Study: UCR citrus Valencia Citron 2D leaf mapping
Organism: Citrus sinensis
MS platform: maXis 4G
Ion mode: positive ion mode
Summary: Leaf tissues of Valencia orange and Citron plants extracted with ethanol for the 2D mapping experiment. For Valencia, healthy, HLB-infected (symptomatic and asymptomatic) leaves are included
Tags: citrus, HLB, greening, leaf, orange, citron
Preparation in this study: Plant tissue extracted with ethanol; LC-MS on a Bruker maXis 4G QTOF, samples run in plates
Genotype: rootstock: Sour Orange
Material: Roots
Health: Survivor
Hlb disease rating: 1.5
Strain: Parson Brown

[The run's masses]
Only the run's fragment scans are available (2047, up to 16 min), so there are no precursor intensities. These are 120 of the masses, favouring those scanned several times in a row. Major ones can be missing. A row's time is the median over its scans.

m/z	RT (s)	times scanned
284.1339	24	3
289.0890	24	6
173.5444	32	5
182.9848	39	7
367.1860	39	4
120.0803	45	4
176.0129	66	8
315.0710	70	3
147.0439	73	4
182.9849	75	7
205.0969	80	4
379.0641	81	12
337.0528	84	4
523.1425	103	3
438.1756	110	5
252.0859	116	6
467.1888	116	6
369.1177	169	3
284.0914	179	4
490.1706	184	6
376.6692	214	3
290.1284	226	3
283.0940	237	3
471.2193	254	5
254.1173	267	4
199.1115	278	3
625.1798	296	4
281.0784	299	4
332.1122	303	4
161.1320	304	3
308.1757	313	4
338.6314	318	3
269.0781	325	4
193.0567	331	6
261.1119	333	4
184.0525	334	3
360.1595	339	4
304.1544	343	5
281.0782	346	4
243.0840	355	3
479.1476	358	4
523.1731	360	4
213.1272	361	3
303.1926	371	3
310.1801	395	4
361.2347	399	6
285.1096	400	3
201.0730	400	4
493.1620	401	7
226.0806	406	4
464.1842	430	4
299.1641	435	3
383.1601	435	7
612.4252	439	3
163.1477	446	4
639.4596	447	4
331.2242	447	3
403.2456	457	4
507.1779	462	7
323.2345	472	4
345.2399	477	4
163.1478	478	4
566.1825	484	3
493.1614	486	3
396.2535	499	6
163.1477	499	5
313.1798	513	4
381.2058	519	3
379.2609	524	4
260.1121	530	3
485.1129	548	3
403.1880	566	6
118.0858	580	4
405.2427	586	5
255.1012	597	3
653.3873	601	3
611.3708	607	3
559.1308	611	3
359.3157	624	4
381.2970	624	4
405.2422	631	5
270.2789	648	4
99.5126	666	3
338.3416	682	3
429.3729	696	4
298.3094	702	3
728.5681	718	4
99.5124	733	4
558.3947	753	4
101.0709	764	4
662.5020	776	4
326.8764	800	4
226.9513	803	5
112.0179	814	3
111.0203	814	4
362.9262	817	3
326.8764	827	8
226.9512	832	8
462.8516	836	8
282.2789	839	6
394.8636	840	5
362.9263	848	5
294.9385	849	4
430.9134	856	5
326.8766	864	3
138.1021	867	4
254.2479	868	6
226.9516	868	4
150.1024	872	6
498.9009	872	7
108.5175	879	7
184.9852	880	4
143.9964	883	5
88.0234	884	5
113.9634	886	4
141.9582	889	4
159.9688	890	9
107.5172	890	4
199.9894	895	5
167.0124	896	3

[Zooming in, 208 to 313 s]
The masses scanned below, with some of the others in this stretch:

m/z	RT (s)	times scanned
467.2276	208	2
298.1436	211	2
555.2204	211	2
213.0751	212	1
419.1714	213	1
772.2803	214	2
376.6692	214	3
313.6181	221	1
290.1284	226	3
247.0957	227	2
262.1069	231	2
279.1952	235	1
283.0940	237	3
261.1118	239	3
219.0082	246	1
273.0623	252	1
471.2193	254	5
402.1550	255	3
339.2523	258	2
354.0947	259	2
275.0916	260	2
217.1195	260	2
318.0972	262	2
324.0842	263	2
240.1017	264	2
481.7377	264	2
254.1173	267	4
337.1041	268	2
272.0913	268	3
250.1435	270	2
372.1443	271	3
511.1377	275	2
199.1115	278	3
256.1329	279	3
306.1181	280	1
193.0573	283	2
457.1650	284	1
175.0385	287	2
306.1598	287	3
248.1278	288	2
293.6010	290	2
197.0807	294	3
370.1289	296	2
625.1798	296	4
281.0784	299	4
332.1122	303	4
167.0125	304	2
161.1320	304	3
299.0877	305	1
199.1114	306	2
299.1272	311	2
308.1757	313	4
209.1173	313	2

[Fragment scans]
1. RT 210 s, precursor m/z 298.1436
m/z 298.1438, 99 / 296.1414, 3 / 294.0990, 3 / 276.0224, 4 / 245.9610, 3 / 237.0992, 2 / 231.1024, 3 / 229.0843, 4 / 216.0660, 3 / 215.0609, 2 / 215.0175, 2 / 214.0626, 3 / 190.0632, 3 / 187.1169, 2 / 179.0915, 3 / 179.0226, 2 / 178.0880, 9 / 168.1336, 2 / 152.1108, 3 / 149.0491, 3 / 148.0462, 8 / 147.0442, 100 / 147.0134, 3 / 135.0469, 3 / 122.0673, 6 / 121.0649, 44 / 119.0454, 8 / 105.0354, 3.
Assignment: Composition C18H20NO3+; not identified further. A better scan would help confirm this. Confidence 0.95.
Annotated peaks: 298.1438: precursor; 147.0442: C9H7O2+ loss of C9H13NO; 121.0649: C8H9O+ loss of C10H11NO2

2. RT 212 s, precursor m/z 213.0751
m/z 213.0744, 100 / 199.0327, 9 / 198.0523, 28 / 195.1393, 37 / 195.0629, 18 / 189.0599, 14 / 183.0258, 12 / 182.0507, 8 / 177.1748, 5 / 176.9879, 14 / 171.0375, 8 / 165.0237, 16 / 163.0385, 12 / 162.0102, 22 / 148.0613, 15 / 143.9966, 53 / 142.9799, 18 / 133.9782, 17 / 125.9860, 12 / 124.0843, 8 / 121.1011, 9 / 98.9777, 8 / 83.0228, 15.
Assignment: Composition C10H13O5+; not identified further. A better scan would help confirm this. Some main peaks are unassigned, so the spectrum may be mixed.

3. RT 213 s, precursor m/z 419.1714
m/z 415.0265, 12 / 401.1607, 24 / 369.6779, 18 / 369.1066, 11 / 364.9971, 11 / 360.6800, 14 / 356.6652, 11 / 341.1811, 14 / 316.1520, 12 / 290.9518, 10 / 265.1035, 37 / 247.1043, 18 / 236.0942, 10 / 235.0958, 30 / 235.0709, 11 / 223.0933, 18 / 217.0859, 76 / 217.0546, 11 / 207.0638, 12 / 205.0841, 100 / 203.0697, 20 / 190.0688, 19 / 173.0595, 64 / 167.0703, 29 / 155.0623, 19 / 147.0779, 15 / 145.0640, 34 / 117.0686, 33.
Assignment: Tentative composition C22H27O8+. A better scan would help confirm this.

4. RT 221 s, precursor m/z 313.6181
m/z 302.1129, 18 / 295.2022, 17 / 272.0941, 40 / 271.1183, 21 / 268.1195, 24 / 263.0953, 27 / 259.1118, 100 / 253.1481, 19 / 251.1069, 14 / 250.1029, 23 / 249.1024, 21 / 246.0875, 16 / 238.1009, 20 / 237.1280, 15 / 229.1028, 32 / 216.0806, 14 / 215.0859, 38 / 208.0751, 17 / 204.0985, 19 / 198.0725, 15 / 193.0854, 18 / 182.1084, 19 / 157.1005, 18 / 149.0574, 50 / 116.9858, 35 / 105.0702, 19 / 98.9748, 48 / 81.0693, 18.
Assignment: By mass alone: 105.0702 C8H9+, 81.0693 C6H9+. No confident formula. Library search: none.

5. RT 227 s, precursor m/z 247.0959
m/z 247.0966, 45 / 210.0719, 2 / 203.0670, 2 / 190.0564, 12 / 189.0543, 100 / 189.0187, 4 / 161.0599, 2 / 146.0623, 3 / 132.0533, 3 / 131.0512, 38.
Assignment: C14H15O4+; most likely C14H14O4 as [M+H]+. No structure assigned. A better scan would help confirm this. Confidence 0.81.
Possible structures for C14H14O4 [M+H]+ (probability): Diallyl phthalate, C=CCOC(=O)c1ccccc1C(=O)OCC=C 18%; 7-methoxy-8-(3-oxobutyl)chromen-2-one, COc1ccc2ccc(=O)oc2c1CCC(C)=O 7%; 8-methoxy-3-methylidene-4-(2-oxopropyl)-4H-chromen-2-one, C=C1C(=O)Oc2c(OC)cccc2C1CC(C)=O 3%; other 72%
Annotated peaks: 247.0966: precursor; 189.0543: C11H9O3+ loss of C3H6O

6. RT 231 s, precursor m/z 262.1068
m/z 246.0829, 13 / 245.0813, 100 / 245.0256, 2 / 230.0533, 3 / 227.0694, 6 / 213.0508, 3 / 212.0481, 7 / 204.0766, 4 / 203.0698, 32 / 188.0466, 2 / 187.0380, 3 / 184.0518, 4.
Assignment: Composition C14H16NO4+; not identified further.

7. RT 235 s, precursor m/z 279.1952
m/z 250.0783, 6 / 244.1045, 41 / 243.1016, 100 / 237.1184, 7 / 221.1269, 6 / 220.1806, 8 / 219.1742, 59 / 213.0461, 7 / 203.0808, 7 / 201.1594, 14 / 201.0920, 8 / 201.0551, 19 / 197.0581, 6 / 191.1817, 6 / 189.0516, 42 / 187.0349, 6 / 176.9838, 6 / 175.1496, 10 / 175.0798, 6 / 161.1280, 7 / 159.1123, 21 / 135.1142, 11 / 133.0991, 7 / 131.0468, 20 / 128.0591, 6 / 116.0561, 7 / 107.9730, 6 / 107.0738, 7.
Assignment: Composition C17H27O3+; not identified further. A better scan would help confirm this. Some main peaks are unassigned, so the spectrum may be mixed.

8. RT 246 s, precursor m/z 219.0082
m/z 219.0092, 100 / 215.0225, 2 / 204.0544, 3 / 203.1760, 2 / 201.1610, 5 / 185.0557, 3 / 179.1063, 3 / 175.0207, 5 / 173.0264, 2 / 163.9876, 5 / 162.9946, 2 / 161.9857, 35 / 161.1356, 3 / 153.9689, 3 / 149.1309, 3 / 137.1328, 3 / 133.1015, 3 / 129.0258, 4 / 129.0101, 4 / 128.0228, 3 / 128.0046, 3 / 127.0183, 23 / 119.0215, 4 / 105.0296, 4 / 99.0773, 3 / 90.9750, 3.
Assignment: Tentative composition C8H9Cl2N2O+.

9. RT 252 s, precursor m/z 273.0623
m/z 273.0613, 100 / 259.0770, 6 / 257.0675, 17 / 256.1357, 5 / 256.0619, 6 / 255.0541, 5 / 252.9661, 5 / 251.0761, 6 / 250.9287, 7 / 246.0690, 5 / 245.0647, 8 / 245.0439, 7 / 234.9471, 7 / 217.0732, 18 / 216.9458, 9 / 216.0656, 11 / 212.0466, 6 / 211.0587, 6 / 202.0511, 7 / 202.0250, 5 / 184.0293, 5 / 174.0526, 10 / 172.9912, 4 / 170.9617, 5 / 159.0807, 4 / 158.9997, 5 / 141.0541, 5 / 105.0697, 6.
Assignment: By mass alone: 141.0541 C7H9O3+, 105.0697 C8H9+. No confident formula. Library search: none.

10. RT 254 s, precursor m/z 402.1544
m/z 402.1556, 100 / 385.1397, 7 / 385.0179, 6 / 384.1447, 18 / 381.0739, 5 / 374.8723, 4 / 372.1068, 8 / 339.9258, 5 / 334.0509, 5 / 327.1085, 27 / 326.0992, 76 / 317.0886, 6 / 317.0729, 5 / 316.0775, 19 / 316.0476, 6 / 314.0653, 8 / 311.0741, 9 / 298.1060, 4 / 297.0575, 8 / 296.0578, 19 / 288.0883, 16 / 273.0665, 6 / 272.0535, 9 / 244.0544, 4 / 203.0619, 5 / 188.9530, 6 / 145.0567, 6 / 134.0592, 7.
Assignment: Tentative composition C21H24NO7+.

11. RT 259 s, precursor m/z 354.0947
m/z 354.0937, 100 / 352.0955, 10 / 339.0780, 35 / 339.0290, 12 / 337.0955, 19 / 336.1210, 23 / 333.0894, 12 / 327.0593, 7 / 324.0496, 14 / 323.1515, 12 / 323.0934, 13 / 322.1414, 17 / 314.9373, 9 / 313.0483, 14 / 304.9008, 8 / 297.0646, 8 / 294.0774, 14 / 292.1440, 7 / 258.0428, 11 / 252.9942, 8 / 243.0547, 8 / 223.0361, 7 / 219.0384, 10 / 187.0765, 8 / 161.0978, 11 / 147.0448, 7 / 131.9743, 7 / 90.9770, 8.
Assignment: Composition C17H17NNaO6+; not identified further. This ion alone may not settle the call. Some main peaks are unassigned, so the spectrum may be mixed.

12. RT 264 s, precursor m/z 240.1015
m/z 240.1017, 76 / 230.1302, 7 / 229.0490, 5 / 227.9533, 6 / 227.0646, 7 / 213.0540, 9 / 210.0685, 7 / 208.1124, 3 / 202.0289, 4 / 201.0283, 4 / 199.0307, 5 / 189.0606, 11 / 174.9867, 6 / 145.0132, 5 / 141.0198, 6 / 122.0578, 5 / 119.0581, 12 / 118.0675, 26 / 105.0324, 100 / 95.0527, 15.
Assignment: Tentative composition C15H14NO2+. Confidence 0.64.
Annotated peaks: 240.1017: precursor; 105.0324: C7H5O+ loss of C8H9NO

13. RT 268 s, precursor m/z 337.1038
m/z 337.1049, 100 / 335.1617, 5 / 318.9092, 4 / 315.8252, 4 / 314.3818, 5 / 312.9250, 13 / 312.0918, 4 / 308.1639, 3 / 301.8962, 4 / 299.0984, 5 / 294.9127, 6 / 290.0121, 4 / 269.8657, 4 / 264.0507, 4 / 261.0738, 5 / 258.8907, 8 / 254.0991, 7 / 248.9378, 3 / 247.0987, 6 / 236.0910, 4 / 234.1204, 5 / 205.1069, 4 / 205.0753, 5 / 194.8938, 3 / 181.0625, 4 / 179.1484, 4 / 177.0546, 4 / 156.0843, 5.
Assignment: Tentative composition C18H18NaO5+. This ion alone may not settle the call.

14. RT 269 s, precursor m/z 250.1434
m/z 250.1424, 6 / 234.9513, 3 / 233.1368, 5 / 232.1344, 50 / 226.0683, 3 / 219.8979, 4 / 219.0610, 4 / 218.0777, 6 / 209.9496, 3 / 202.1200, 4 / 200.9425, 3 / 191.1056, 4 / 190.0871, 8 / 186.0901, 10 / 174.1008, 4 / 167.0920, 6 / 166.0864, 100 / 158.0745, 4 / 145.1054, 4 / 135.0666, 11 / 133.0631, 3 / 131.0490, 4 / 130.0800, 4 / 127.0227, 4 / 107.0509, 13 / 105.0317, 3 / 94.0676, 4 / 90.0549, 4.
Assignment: Tentative composition C14H20NO3+. A better scan would help confirm this. Confidence 0.86.
Annotated peaks: 250.1424: precursor; 191.1056: C12H15O2+ loss of C2H5NO; 186.0901: C12H12NO+; 166.0864: C9H12NO2+ loss of C5H8O; 135.0666: C8H9NO+•; 131.0490: C9H7O+ loss of C5H13NO2; 90.0549: C3H8NO2+ loss of C11H12O

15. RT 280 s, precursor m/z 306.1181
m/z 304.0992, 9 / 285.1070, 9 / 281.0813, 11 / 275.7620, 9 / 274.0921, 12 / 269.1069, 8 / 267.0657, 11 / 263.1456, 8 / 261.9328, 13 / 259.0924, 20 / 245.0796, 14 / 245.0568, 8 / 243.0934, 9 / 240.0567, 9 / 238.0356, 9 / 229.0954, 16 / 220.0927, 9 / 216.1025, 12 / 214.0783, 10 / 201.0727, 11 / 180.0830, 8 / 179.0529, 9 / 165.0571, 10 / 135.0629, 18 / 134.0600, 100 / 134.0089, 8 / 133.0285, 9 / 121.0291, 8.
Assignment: Neutral losses: CH4O to 274.0921. No confident formula. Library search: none.

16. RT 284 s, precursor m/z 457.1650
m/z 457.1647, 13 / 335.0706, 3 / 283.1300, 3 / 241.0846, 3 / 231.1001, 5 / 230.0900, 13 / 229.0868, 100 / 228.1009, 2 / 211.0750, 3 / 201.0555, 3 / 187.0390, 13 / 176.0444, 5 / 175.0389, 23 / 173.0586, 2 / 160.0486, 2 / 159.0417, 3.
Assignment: Tentative composition C28H25O6+. This ion alone may not settle the call.

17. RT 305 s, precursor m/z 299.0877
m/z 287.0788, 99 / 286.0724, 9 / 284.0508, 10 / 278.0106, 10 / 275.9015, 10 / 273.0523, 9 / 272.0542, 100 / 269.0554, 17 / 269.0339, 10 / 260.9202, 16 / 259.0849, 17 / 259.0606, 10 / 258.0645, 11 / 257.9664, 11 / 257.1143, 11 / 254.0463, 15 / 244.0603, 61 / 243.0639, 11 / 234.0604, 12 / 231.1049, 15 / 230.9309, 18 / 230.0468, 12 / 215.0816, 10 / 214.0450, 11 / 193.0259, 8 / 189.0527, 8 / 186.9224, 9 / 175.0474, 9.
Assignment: No confident formula. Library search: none.

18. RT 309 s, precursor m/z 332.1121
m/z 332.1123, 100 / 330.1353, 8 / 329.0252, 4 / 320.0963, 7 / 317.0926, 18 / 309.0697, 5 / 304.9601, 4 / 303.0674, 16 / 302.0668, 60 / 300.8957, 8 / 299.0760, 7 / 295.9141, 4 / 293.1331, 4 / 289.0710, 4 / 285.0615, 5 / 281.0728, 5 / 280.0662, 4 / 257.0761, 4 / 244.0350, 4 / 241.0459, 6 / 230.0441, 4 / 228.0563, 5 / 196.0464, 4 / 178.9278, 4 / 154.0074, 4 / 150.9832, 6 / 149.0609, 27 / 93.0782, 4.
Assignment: Composition C17H18NO6+; not identified further. A better scan would help confirm this.

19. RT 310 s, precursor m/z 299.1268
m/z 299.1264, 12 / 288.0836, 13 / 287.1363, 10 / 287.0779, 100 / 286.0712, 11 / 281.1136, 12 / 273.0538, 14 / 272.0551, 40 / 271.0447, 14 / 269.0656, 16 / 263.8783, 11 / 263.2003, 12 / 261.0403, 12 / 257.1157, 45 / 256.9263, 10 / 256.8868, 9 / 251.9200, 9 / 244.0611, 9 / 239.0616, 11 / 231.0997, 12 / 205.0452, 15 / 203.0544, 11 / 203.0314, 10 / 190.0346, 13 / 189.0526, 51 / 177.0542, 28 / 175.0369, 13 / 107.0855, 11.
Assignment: Tentative composition C18H19O4+. A better scan would help confirm this. Some main peaks are unassigned, so the spectrum may be mixed.

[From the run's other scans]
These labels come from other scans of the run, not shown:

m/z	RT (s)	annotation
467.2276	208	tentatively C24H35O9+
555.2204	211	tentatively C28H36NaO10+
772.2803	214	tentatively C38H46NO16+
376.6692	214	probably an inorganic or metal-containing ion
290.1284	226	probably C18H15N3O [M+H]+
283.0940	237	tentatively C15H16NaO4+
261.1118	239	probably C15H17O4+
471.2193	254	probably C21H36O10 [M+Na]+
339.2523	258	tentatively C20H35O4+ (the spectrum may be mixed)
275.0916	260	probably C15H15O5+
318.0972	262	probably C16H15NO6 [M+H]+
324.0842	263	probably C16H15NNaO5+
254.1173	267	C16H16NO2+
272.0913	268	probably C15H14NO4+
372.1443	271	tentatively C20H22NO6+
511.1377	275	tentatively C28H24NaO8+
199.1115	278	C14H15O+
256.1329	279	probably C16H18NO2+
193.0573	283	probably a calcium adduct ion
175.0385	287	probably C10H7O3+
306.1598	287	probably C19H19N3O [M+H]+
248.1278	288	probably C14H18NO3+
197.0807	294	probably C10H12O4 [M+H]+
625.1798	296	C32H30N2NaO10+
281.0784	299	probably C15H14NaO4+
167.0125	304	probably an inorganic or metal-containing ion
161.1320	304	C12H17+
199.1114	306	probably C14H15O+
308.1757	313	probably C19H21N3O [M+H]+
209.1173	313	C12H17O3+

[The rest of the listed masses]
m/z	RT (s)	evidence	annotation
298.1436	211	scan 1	probably C18H20NO3+
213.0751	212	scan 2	probably C10H13O5+ (the spectrum may be mixed)
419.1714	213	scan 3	tentatively C22H27O8+
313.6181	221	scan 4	not assigned
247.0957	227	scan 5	probably C14H14O4 [M+H]+
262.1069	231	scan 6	probably C14H16NO4+
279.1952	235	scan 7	probably C17H27O3+ (the spectrum may be mixed)
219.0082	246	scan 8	tentatively C8H9Cl2N2O+
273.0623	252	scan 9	not assigned
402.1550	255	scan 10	tentatively C21H24NO7+
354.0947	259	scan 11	probably C17H17NNaO6+ (the spectrum may be mixed)
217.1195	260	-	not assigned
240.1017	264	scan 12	tentatively C15H14NO2+
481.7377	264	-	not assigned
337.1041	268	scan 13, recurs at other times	tentatively C18H18NaO5+ (perhaps background, or a peak's tail)
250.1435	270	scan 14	tentatively C14H20NO3+
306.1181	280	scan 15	not assigned
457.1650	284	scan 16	tentatively C28H25O6+
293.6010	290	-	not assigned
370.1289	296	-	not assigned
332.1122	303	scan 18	probably C17H18NO6+
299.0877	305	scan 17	not assigned
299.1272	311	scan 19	tentatively C18H19O4+ (the spectrum may be mixed)